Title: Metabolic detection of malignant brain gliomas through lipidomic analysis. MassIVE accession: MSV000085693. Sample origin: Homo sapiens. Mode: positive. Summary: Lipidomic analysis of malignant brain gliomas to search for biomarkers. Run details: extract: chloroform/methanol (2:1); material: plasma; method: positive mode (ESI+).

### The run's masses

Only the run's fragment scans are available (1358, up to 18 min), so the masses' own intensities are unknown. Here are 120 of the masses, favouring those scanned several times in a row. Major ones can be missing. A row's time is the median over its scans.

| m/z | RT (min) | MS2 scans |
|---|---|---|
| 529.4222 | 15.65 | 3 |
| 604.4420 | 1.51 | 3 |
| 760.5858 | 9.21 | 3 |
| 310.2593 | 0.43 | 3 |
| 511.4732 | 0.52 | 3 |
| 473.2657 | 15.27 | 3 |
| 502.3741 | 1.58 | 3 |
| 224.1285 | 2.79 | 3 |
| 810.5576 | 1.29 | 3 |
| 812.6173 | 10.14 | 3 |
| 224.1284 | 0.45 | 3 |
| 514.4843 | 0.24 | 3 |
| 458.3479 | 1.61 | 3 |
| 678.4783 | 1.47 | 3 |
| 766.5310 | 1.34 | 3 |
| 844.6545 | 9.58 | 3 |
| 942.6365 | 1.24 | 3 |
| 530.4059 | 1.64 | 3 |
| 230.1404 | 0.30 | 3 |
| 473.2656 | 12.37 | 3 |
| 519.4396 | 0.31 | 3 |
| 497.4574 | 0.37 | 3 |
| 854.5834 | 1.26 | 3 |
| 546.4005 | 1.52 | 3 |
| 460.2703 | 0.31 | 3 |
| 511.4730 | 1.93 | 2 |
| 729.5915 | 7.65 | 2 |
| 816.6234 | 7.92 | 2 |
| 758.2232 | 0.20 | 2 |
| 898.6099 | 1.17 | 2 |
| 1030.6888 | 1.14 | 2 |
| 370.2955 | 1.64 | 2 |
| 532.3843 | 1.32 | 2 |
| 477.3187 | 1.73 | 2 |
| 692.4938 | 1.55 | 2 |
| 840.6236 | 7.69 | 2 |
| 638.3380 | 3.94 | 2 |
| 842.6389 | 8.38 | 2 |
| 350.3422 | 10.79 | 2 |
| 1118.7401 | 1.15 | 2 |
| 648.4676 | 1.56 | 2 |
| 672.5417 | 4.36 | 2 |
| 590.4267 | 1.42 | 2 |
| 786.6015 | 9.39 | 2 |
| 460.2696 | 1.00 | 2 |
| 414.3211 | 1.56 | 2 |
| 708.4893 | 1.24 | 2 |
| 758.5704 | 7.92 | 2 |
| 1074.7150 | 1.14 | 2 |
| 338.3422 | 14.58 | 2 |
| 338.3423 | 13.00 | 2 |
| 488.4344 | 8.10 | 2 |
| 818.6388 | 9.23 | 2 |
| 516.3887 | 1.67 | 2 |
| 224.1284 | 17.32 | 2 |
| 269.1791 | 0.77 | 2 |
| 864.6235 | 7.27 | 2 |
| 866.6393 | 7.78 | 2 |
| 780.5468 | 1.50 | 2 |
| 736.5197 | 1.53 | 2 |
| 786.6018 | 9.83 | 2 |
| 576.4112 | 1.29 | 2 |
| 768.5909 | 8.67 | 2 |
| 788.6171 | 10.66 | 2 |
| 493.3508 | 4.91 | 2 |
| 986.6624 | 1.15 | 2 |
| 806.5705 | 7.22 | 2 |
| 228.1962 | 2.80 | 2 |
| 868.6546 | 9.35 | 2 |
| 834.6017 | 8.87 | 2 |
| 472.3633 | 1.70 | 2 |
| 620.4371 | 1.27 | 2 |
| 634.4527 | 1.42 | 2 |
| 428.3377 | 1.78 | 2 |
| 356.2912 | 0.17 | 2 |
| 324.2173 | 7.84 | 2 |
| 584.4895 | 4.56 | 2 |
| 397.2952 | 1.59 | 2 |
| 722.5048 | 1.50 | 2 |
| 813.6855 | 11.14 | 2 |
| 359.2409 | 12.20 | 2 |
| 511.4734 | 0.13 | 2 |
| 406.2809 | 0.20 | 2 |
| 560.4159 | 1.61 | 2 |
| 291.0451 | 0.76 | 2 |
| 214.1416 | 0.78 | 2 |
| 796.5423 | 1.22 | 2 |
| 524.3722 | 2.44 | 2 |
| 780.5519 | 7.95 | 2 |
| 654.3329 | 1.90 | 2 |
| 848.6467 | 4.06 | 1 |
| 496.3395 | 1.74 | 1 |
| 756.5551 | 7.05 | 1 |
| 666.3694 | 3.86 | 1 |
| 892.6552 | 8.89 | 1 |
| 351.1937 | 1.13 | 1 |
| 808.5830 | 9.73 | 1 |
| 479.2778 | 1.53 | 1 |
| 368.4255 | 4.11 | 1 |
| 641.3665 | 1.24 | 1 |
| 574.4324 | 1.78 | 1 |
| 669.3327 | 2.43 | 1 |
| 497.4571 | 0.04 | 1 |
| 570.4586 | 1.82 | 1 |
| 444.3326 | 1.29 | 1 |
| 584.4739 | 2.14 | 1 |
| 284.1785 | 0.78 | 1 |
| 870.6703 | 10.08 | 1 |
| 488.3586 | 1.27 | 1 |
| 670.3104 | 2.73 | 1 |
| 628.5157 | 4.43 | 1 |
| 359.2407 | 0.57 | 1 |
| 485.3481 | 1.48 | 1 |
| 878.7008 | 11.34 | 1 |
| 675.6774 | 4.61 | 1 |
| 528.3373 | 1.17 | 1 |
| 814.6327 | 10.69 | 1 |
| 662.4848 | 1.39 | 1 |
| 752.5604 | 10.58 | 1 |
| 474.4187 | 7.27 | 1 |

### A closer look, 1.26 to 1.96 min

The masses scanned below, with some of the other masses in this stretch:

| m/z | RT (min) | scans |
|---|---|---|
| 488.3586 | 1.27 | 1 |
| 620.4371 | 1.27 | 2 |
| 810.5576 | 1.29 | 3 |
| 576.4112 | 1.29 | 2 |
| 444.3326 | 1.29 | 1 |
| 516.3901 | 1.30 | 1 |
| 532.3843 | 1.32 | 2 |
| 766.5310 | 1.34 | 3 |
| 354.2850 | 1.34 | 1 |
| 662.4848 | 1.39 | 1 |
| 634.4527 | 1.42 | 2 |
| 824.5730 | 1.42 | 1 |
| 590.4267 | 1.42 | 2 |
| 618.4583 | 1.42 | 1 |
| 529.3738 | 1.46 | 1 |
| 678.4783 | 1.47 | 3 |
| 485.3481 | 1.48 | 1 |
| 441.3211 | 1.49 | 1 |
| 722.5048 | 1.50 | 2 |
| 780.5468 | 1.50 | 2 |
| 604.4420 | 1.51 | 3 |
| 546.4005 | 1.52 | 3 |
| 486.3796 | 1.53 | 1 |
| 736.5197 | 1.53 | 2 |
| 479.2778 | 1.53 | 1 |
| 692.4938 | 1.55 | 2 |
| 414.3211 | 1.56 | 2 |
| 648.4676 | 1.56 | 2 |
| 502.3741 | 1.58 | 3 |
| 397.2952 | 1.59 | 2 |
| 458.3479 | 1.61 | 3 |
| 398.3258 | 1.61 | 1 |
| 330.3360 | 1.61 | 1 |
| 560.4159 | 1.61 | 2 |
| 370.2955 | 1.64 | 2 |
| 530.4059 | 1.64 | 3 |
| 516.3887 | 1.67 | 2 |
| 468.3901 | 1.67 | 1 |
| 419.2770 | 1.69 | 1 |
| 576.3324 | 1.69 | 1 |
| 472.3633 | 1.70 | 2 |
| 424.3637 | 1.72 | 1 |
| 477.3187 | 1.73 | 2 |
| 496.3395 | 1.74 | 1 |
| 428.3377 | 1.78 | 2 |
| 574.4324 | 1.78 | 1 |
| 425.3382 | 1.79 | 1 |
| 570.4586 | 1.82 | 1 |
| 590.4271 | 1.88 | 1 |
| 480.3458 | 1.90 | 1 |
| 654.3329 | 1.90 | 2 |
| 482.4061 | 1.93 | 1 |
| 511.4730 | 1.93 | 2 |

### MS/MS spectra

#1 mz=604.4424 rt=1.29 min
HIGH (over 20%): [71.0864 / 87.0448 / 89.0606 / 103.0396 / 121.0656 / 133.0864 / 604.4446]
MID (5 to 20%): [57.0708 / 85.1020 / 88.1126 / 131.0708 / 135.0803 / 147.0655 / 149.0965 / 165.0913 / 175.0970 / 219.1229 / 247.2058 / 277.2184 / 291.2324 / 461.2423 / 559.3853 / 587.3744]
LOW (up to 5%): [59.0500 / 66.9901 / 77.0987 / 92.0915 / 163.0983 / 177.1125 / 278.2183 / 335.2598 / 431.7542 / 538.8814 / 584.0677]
C32H62NO9+; most likely C32H58O9 as [M+NH4]+. No structure assigned.
Annotated peaks: 57.0708 C4H9+ | 59.0500 C3H7O+ | 71.0864 C5H11+ | 85.1020 C6H13+ | 87.0448 C4H7O2+ | 103.0396 C4H7O3+ | 121.0656 C8H9O+ | 131.0708 C6H11O3+ | 135.0803 C9H11O+ | 147.0655 C6H11O4+ | 149.0965 C10H13O+ | 163.0983 C7H15O4+ | 165.0913 C10H13O2+ | 175.0970 C8H15O4+ | 219.1229 C10H19O5+ | 277.2184 C18H29O2+ | 291.2324 C19H31O2+ | 559.3853 C30H55O9+ loss of C2H7N | 604.4446 C32H62NO9+ (precursor)

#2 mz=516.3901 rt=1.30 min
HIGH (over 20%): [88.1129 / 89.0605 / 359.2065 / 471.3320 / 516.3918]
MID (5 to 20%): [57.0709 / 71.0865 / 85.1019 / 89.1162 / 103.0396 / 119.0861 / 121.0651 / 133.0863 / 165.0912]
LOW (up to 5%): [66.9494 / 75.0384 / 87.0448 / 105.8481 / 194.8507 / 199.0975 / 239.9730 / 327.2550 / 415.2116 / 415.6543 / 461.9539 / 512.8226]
The ion is C28H54NO7+.
Annotated peaks: 57.0709 C4H9+ | 71.0865 C5H11+ | 85.1019 C6H13+ | 87.0448 C4H7O2+ | 103.0396 C4H7O3+ | 119.0861 C9H11+ | 121.0651 C8H9O+ | 165.0912 C10H13O2+ | 199.0975 C10H15O4+ | 327.2550 C19H35O4+ loss of C9H19NO3 | 516.3918 C28H54NO7+ (precursor)

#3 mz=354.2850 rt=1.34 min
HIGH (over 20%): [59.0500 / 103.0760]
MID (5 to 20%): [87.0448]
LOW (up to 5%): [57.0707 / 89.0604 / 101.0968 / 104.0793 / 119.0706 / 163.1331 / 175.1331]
C17H40NO6+; most likely C17H36O6 as [M+NH4]+. No structure assigned. Likely class: Organooxygen compounds.
Annotated peaks: 59.0500 C3H7O+ | 87.0448 C4H7O2+ | 103.0760 C5H11O2+ | 175.1331 C9H19O3+
Possible structures for C17H36O6 [M+NH4]+ (probability): 0.42 CCCCOCCOCCOCOCCOCCOCCCC | 0.58 none of these

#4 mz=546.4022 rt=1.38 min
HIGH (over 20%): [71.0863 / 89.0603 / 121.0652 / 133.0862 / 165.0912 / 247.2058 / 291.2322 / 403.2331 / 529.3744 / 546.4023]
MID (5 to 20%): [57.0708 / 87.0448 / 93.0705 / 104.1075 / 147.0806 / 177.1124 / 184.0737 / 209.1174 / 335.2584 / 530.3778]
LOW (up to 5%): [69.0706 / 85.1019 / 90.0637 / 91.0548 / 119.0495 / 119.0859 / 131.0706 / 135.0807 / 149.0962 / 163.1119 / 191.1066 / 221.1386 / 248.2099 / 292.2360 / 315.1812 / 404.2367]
The ion is C29H56NO8+. Likely class: Benzene and substituted derivatives.
Annotated peaks: 57.0708 C4H9+ | 71.0863 C5H11+ | 87.0448 C4H7O2+ | 91.0548 C7H7+ | 93.0705 C7H9+ | 121.0652 C8H9O+ | 135.0807 C9H11O+ | 147.0806 C10H11O+ | 163.1119 C11H15O+ | 165.0912 C10H13O2+ | 209.1174 C12H17O3+ | 291.2322 C19H31O2+ | 403.2331 C20H35O8+ loss of C9H21N | 529.3744 C29H53O8+ loss of NH3 | 546.4023 C29H56NO8+ (precursor)

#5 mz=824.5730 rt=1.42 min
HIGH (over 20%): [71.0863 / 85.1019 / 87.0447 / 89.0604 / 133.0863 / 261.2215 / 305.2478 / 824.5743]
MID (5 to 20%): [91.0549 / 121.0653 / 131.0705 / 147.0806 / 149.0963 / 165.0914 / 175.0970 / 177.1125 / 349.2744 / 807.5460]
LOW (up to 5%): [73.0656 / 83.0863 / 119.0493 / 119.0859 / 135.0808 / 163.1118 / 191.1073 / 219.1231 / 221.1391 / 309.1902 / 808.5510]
C42H82NO14+; most likely C42H78O14 as [M+NH4]+. No structure assigned.
Annotated peaks: 71.0863 C5H11+ | 73.0656 C4H9O+ | 85.1019 C6H13+ | 87.0447 C4H7O2+ | 89.0604 C4H9O2+ | 91.0549 C7H7+ | 121.0653 C8H9O+ | 131.0705 C6H11O3+ | 133.0863 C6H13O3+ | 135.0808 C9H11O+ | 147.0806 C10H11O+ | 149.0963 C10H13O+ | 165.0914 C10H13O2+ | 175.0970 C8H15O4+ | 177.1125 C8H17O4+ | 261.2215 C18H29O+ | 305.2478 C20H33O2+ | 349.2744 C22H37O3+ | 824.5743 C42H82NO14+ (precursor)
Possible structures for C42H78O14 [M+NH4]+ (probability): 0.13 CCCCCCCCCCc1ccc(OCCOCCOCCOCCOCCOCCOCCOCCOCCOCCOCCOCCOCCO)cc1 (in silico) | 0.87 none of these

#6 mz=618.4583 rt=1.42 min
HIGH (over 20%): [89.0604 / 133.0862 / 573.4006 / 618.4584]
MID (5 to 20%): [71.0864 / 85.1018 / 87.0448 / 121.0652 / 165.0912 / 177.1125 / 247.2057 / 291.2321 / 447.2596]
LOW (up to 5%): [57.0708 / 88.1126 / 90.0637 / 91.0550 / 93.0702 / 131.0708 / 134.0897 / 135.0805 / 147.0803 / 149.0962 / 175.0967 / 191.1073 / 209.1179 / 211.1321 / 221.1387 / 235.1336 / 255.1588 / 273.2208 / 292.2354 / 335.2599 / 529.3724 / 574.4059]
C33H64NO9+; most likely C33H60O9 as [M+NH4]+. No structure assigned.
Annotated peaks: 57.0708 C4H9+ | 71.0864 C5H11+ | 85.1018 C6H13+ | 87.0448 C4H7O2+ | 93.0702 C7H9+ | 121.0652 C8H9O+ | 131.0708 C6H11O3+ | 147.0803 C10H11O+ | 149.0962 C10H13O+ | 165.0912 C10H13O2+ | 209.1179 C12H17O3+ | 291.2321 C19H31O2+ | 335.2599 C21H35O3+ | 447.2596 C22H39O9+ loss of C11H25N | 573.4006 C31H57O9+ loss of C2H7N | 618.4584 C33H64NO9+ (precursor)

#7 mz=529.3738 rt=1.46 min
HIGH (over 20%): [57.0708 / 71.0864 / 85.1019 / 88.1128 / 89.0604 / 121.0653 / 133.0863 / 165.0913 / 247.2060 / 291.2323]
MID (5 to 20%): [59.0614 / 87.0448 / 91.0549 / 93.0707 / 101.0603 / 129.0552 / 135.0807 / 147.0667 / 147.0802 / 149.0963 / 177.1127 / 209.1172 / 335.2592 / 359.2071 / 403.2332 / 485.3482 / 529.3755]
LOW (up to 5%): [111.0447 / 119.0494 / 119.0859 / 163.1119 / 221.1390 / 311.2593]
[M+H]+ of C29H52O8; a weak lead is CCCCCCCCCc1ccc(OCCOCCOCCOCCOCCOCCOCCO)cc1 or something close to it. Likely class: Phenol ethers.
Annotated peaks: 57.0708 C4H9+ | 71.0864 C5H11+ | 85.1019 C6H13+ | 87.0448 C4H7O2+ | 91.0549 C7H7+ | 93.0707 C7H9+ | 101.0603 C5H9O2+ | 111.0447 C6H7O2+ | 121.0653 C8H9O+ | 129.0552 C6H9O3+ | 135.0807 C9H11O+ | 147.0667 C6H11O4+ | 147.0802 C10H11O+ | 149.0963 C10H13O+ | 165.0913 C10H13O2+ | 247.2060 C17H27O+ | 291.2323 C19H31O2+ | 311.2593 C19H35O3+ | 335.2592 C21H35O3+ loss of C8H18O5 | 359.2071 C18H31O7+ loss of C11H22O | 403.2332 C20H35O8+ loss of C9H18 | 485.3482 C27H49O7+ loss of C2H4O | 529.3755 C29H53O8+ (precursor)
Possible structures for C29H52O8 [M+H]+ (probability): 0.43 CCCCCCCCCc1ccc(OCCOCCOCCOCCOCCOCCOCCO)cc1 | 0.05 CCCCCCC(C)(C)c1ccc(OCCOCCOCCOCCOCCOCCOCCO)cc1 | 0.03 CCCCCCCCCc1ccccc1OCCOCCOCCOCCOCCOCCOCCO | 0.49 none of these

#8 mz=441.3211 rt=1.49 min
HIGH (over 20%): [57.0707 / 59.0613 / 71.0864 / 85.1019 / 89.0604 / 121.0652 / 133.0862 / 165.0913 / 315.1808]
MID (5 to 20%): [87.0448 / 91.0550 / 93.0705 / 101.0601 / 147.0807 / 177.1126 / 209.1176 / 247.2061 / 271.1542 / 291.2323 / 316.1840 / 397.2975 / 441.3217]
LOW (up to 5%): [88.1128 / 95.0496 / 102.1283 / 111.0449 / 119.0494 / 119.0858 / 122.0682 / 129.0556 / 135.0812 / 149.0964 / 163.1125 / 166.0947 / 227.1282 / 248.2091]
[M+H]+ of C25H44O6; a weak lead is CCCCCCC(C)(C)c1ccc(OCCOCCOCCOCCOCCO)cc1 or something close to it.
Annotated peaks: 57.0707 C4H9+ | 71.0864 C5H11+ | 85.1019 C6H13+ | 87.0448 C4H7O2+ | 91.0550 C7H7+ | 93.0705 C7H9+ | 101.0601 C5H9O2+ | 121.0652 C8H9O+ | 147.0807 C10H11O+ | 165.0913 C10H13O2+ | 209.1176 C12H17O3+ | 247.2061 C17H27O+ loss of C8H18O5 | 291.2323 C19H31O2+ loss of C6H14O4 | 315.1808 C16H27O6+ loss of C9H18 | 397.2975 C23H41O5+ loss of C2H4O | 441.3217 C25H45O6+ (precursor)
Possible structures for C25H44O6 [M+H]+ (probability): 0.19 CCCCCCC(C)(C)c1ccc(OCCOCCOCCOCCOCCO)cc1 | 0.13 CCCCCCCCCc1ccc(OCCOCCOCCOCCOCCO)cc1 | 0.68 none of these

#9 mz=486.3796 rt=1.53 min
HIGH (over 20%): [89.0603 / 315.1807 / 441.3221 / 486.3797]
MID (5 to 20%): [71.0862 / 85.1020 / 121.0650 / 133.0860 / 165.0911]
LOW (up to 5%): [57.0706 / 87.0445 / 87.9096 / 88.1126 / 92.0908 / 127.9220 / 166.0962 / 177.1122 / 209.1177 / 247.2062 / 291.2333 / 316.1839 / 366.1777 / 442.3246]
C27H52NO6+; most likely C27H48O6 as [M+NH4]+. No structure assigned.
Annotated peaks: 71.0862 C5H11+ | 85.1020 C6H13+ | 121.0650 C8H9O+ | 165.0911 C10H13O2+ | 209.1177 C12H17O3+ | 247.2062 C17H27O+ | 315.1807 C16H27O6+ loss of C11H25N | 441.3221 C25H45O6+ loss of C2H7N | 486.3797 C27H52NO6+ (precursor)

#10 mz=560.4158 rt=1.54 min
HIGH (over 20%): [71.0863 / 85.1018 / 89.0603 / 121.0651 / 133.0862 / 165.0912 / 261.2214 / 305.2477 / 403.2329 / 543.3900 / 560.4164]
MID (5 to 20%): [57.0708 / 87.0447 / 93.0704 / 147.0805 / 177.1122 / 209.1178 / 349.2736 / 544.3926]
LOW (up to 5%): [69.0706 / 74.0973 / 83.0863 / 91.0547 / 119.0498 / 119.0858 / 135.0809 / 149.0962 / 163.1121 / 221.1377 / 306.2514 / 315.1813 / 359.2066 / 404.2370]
C30H58NO8+; most likely C30H54O8 as [M+NH4]+. No structure assigned.
Annotated peaks: 57.0708 C4H9+ | 71.0863 C5H11+ | 85.1018 C6H13+ | 87.0447 C4H7O2+ | 91.0547 C7H7+ | 93.0704 C7H9+ | 121.0651 C8H9O+ | 147.0805 C10H11O+ | 165.0912 C10H13O2+ | 209.1178 C12H17O3+ | 543.3900 C30H55O8+ loss of NH3 | 560.4164 C30H58NO8+ (precursor)

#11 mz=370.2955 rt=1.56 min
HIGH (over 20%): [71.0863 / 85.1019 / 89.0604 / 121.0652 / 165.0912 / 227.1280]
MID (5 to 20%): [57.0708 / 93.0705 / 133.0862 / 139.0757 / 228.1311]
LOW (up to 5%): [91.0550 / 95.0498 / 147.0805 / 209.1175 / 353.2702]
C21H40NO4+; most likely C21H36O4 as [M+NH4]+. No structure assigned. Likely class: Phenol ethers.
Annotated peaks: 57.0708 C4H9+ | 71.0863 C5H11+ | 85.1019 C6H13+ | 93.0705 C7H9+ | 121.0652 C8H9O+ | 139.0757 C8H11O2+ | 165.0912 C10H13O2+ | 227.1280 C12H19O4+ loss of C9H21N
Possible structures for C21H36O4 [M+NH4]+ (probability): 0.29 CCCCCCC(C)(C)c1ccc(OCCOCCOCCO)cc1 | 0.71 none of these

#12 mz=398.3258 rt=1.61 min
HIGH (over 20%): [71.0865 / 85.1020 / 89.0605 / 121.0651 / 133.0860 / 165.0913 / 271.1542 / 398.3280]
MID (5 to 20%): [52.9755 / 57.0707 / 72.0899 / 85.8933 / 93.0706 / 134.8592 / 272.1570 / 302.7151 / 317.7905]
C23H44NO4+; most likely C23H40O4 as [M+NH4]+. No structure assigned. Likely class: Phenol ethers.
Annotated peaks: 57.0707 C4H9+ | 71.0865 C5H11+ | 85.1020 C6H13+ | 93.0706 C7H9+ | 121.0651 C8H9O+ | 165.0913 C10H13O2+ | 398.3280 C23H44NO4+ (precursor)

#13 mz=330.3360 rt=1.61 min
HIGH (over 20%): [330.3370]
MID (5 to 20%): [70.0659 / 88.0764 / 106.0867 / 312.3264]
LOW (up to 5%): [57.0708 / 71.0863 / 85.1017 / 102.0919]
The ion is C20H44NO2+.
Annotated peaks: 57.0708 C4H9+ | 71.0863 C5H11+ | 85.1017 C6H13+ | 312.3264 C20H42NO+ loss of H2O | 330.3370 C20H44NO2+ (precursor)

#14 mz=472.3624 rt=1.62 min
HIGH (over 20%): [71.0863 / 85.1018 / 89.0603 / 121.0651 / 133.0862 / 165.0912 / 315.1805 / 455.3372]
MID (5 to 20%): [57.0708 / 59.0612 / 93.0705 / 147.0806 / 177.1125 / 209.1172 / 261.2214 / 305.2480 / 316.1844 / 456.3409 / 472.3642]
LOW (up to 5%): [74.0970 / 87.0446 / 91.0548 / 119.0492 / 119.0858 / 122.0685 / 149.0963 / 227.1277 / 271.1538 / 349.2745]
C26H50NO6+; most likely C26H46O6 as [M+NH4]+. No structure assigned. Likely class: Benzene and substituted derivatives.
Annotated peaks: 57.0708 C4H9+ | 71.0863 C5H11+ | 85.1018 C6H13+ | 93.0705 C7H9+ | 121.0651 C8H9O+ | 147.0806 C10H11O+ | 165.0912 C10H13O2+ | 315.1805 C16H27O6+ loss of C10H23N | 455.3372 C26H47O6+ loss of NH3 | 472.3642 C26H50NO6+ (precursor)
Possible structures for C26H46O6 [M+NH4]+ (probability): 0.07 CCCCCCCC(C)(C)c1ccc(OCCOCCOCCOCCOCCO)cc1 (in silico) | 0.06 CCCCCCCCCCc1ccc(OCCOCCOCCOCCOCCO)cc1 (in silico) | 0.87 none of these

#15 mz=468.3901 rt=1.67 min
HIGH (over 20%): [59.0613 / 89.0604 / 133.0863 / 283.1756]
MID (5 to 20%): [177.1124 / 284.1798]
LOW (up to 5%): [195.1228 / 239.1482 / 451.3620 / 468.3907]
C24H54NO7+; most likely C24H50O7 as [M+NH4]+. No structure assigned. Likely class: Organooxygen compounds.
Annotated peaks: 283.1756 C12H27O7+ loss of C12H27N | 468.3907 C24H54NO7+ (precursor)
Possible structures for C24H50O7 [M+NH4]+ (probability): 0.18 Hexaethylene glycol monododecyl ether, CCCCCCCCCCCCOCCOCCOCCOCCOCCOCCO | 0.05 CCCCCCCCCCC(C)OCCOCCOCCOCCOCCOCCO (in silico) | 0.04 CC(C)CC(C)CC(CC(C)C)OCCOCCOCCOCCOCCOCCO | 0.73 none of these

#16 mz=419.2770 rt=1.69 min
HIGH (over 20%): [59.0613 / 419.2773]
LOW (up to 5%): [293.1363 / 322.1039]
The ion is C23H40NaO5+. Another ion of the same compound would help confirm this.

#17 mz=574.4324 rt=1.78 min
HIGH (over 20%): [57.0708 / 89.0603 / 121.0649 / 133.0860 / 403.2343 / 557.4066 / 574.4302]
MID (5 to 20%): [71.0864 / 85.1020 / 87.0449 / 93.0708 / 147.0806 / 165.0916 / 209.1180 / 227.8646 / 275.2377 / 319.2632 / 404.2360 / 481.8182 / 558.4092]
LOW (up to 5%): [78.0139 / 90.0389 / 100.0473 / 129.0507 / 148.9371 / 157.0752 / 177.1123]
C31H60NO8+; most likely C31H56O8 as [M+NH4]+. No structure assigned.
Annotated peaks: 57.0708 C4H9+ | 71.0864 C5H11+ | 85.1020 C6H13+ | 87.0449 C4H7O2+ | 93.0708 C7H9+ | 121.0649 C8H9O+ | 147.0806 C10H11O+ | 165.0916 C10H13O2+ | 209.1180 C12H17O3+ | 275.2377 C19H31O+ | 403.2343 C20H35O8+ loss of C11H25N | 557.4066 C31H57O8+ loss of NH3 | 574.4302 C31H60NO8+ (precursor)
Possible structures for C31H56O8 [M+NH4]+ (probability): 0.15 CCCCCCCCCCCc1ccc(OCCOCCOCCOCCOCCOCCOCCO)cc1 (in silico) | 0.85 none of these

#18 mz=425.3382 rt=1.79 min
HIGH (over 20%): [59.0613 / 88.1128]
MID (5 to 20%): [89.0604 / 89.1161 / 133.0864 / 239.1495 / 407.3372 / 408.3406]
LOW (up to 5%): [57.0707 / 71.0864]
Ion C24H45N2O4+; neutral C24H44N2O4, RDBE 4; structure open.
Annotated peaks: 57.0707 C4H9+ | 59.0613 C2H7N2+ | 71.0864 C5H11+ | 88.1128 C5H14N+

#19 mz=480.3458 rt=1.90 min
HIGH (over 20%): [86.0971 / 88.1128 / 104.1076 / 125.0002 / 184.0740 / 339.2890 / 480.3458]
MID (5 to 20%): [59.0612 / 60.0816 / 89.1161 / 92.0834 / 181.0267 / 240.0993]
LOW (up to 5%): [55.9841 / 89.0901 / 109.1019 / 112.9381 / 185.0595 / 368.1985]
C24H51NO6P+; most likely C24H50NO6P as [M+H]+. No structure assigned. Likely class: Glycerophospholipids.
Annotated peaks: 60.0816 C3H10N+ | 86.0971 C5H12N+ | 88.1128 C5H14N+ | 104.1076 C5H14NO+ | 125.0002 C2H6O4P+ | 181.0267 C5H10O5P+ | 184.0740 C5H15NO4P+ | 480.3458 C24H51NO6P+ (precursor)

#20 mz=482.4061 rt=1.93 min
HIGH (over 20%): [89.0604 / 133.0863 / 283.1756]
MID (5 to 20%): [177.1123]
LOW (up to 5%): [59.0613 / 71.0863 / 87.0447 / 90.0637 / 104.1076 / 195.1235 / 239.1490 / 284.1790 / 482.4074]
C25H56NO7+; most likely C25H52O7 as [M+NH4]+. No structure assigned. Likely class: Organooxygen compounds.
Annotated peaks: 283.1756 C12H27O7+ loss of C13H29N | 482.4074 C25H56NO7+ (precursor)
Possible structures for C25H52O7 [M+NH4]+ (probability): 0.28 CCCCCCCCCCCCCOCCOCCOCCOCCOCCOCCO | 0.06 CCCCCCCCCCCC(C)OCCOCCOCCOCCOCCOCCO (in silico) | 0.66 none of these

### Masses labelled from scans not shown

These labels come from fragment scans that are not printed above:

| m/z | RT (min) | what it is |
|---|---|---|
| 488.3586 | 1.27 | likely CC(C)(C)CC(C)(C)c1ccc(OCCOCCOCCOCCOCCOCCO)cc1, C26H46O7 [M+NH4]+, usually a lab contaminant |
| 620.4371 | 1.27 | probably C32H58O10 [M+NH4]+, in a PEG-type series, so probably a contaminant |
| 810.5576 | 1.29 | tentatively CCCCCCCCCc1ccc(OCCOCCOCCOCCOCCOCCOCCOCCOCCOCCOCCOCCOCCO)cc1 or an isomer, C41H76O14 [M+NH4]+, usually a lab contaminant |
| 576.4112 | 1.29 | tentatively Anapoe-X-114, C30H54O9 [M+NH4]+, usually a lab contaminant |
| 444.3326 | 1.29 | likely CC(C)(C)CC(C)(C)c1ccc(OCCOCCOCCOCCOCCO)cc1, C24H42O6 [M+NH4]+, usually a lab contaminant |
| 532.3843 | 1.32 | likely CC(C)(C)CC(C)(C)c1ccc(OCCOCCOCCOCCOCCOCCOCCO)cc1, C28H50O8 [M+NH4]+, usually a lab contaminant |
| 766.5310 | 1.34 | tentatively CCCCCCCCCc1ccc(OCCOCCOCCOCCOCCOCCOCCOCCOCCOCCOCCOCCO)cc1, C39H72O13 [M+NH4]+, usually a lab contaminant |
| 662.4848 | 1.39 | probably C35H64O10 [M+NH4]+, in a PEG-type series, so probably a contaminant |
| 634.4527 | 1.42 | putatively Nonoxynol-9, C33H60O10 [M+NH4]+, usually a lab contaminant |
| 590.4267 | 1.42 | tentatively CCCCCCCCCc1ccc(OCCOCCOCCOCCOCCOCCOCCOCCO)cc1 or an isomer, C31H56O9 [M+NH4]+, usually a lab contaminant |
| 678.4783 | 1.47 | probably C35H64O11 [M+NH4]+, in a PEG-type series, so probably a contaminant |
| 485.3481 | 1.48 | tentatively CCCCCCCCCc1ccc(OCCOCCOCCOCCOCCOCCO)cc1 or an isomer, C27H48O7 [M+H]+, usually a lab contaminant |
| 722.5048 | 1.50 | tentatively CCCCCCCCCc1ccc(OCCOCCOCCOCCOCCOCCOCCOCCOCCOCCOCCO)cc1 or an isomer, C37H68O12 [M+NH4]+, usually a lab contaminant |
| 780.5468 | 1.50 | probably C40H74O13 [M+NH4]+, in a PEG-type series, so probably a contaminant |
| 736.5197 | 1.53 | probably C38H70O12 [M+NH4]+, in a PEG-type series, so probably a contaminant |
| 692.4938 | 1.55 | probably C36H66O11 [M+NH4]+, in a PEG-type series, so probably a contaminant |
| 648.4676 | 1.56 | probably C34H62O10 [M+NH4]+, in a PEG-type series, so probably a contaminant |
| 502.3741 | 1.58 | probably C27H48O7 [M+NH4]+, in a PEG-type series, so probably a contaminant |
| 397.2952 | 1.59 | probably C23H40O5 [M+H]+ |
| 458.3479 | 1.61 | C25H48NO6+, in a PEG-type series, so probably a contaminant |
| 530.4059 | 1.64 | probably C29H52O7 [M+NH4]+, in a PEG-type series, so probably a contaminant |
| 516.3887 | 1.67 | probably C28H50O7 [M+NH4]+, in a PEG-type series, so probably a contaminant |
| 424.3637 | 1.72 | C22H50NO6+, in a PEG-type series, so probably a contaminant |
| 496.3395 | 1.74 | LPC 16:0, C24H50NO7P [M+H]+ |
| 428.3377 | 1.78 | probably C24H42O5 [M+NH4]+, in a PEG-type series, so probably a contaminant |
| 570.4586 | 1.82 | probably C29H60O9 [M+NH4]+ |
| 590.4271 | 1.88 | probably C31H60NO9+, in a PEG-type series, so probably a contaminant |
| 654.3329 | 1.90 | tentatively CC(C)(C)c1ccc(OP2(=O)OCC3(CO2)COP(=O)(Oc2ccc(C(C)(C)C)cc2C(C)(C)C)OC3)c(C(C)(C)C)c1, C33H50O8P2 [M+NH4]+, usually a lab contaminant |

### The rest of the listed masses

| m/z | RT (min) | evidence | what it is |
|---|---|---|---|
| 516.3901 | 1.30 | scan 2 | C28H54NO7+, in a PEG-type series, so probably a contaminant |
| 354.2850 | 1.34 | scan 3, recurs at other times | probably C17H36O6 [M+NH4]+ (perhaps background, or a peak's tail) |
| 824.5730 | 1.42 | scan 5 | probably C42H78O14 [M+NH4]+, in a PEG-type series, so probably a contaminant |
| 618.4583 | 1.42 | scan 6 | probably C33H60O9 [M+NH4]+, in a PEG-type series, so probably a contaminant |
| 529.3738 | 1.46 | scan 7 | tentatively CCCCCCCCCc1ccc(OCCOCCOCCOCCOCCOCCOCCO)cc1 or an isomer, C29H52O8 [M+H]+, usually a lab contaminant |
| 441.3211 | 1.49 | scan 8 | tentatively CCCCCCC(C)(C)c1ccc(OCCOCCOCCOCCOCCO)cc1 or an isomer, C25H44O6 [M+H]+, usually a lab contaminant |
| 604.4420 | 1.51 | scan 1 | probably C32H58O9 [M+NH4]+, in a PEG-type series, so probably a contaminant |
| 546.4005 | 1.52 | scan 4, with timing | probably [M+NH4]+ of the molecule that gives 529.3738 (tentatively CCCCCCCCCc1ccc(OCCOCCOCCOCCOCCOCCOCCO)cc1 or an isomer), usually a lab contaminant |
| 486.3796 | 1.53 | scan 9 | probably C27H48O6 [M+NH4]+, in a PEG-type series, so probably a contaminant |
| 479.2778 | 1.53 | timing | probably [M+K]+ of the molecule that gives 441.3211 (tentatively CCCCCCC(C)(C)c1ccc(OCCOCCOCCOCCOCCO)cc1 or an isomer), usually a lab contaminant |
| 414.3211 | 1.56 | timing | probably [M+NH4]+ of the molecule that gives 397.2952 (C23H40O5) |
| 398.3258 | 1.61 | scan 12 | probably C23H40O4 [M+NH4]+, in a PEG-type series, so probably a contaminant |
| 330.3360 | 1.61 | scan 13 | C20H44NO2+ |
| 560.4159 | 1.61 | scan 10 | probably C30H54O8 [M+NH4]+, in a PEG-type series, so probably a contaminant |
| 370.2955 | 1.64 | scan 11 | probably C21H36O4 [M+NH4]+, in a PEG-type series, so probably a contaminant |
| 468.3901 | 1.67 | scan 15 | probably C24H50O7 [M+NH4]+, in a PEG-type series, so probably a contaminant |
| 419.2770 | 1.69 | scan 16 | probably C23H40NaO5+ |
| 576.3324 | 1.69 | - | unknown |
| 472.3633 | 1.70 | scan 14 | probably C26H46O6 [M+NH4]+, in a PEG-type series, so probably a contaminant |
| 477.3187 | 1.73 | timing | probably [M+Na]+ of the molecule that gives 472.3633 (C26H46O6), in a PEG-type series, so probably a contaminant |
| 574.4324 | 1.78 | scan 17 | probably C31H56O8 [M+NH4]+, in a PEG-type series, so probably a contaminant |
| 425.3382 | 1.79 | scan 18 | C24H45N2O4+ |
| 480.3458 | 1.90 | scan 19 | probably C24H50NO6P [M+H]+ |
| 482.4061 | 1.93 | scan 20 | probably C25H52O7 [M+NH4]+ |
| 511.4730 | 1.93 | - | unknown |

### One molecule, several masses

- At 1.46 min, 2 masses probably come from one molecule, tentatively CCCCCCCCCc1ccc(OCCOCCOCCOCCOCCOCCOCCO)cc1 or an isomer (C29H52O8), usually a lab contaminant: 529.3738 [M+H]+ and 546.4005 [M+NH4]+.
- At 1.49 min, 2 masses probably come from one molecule, tentatively CCCCCCC(C)(C)c1ccc(OCCOCCOCCOCCOCCO)cc1 or an isomer (C25H44O6), usually a lab contaminant: 441.3211 [M+H]+ and 479.2778 [M+K]+.
- At 1.59 min, 2 masses probably come from one molecule, C23H40O5: 397.2952 [M+H]+ and 414.3211 [M+NH4]+.
- At 1.70 min, 2 masses probably come from one molecule, C26H46O6, in a PEG-type series, so probably a contaminant: 472.3633 [M+NH4]+ and 477.3187 [M+Na]+.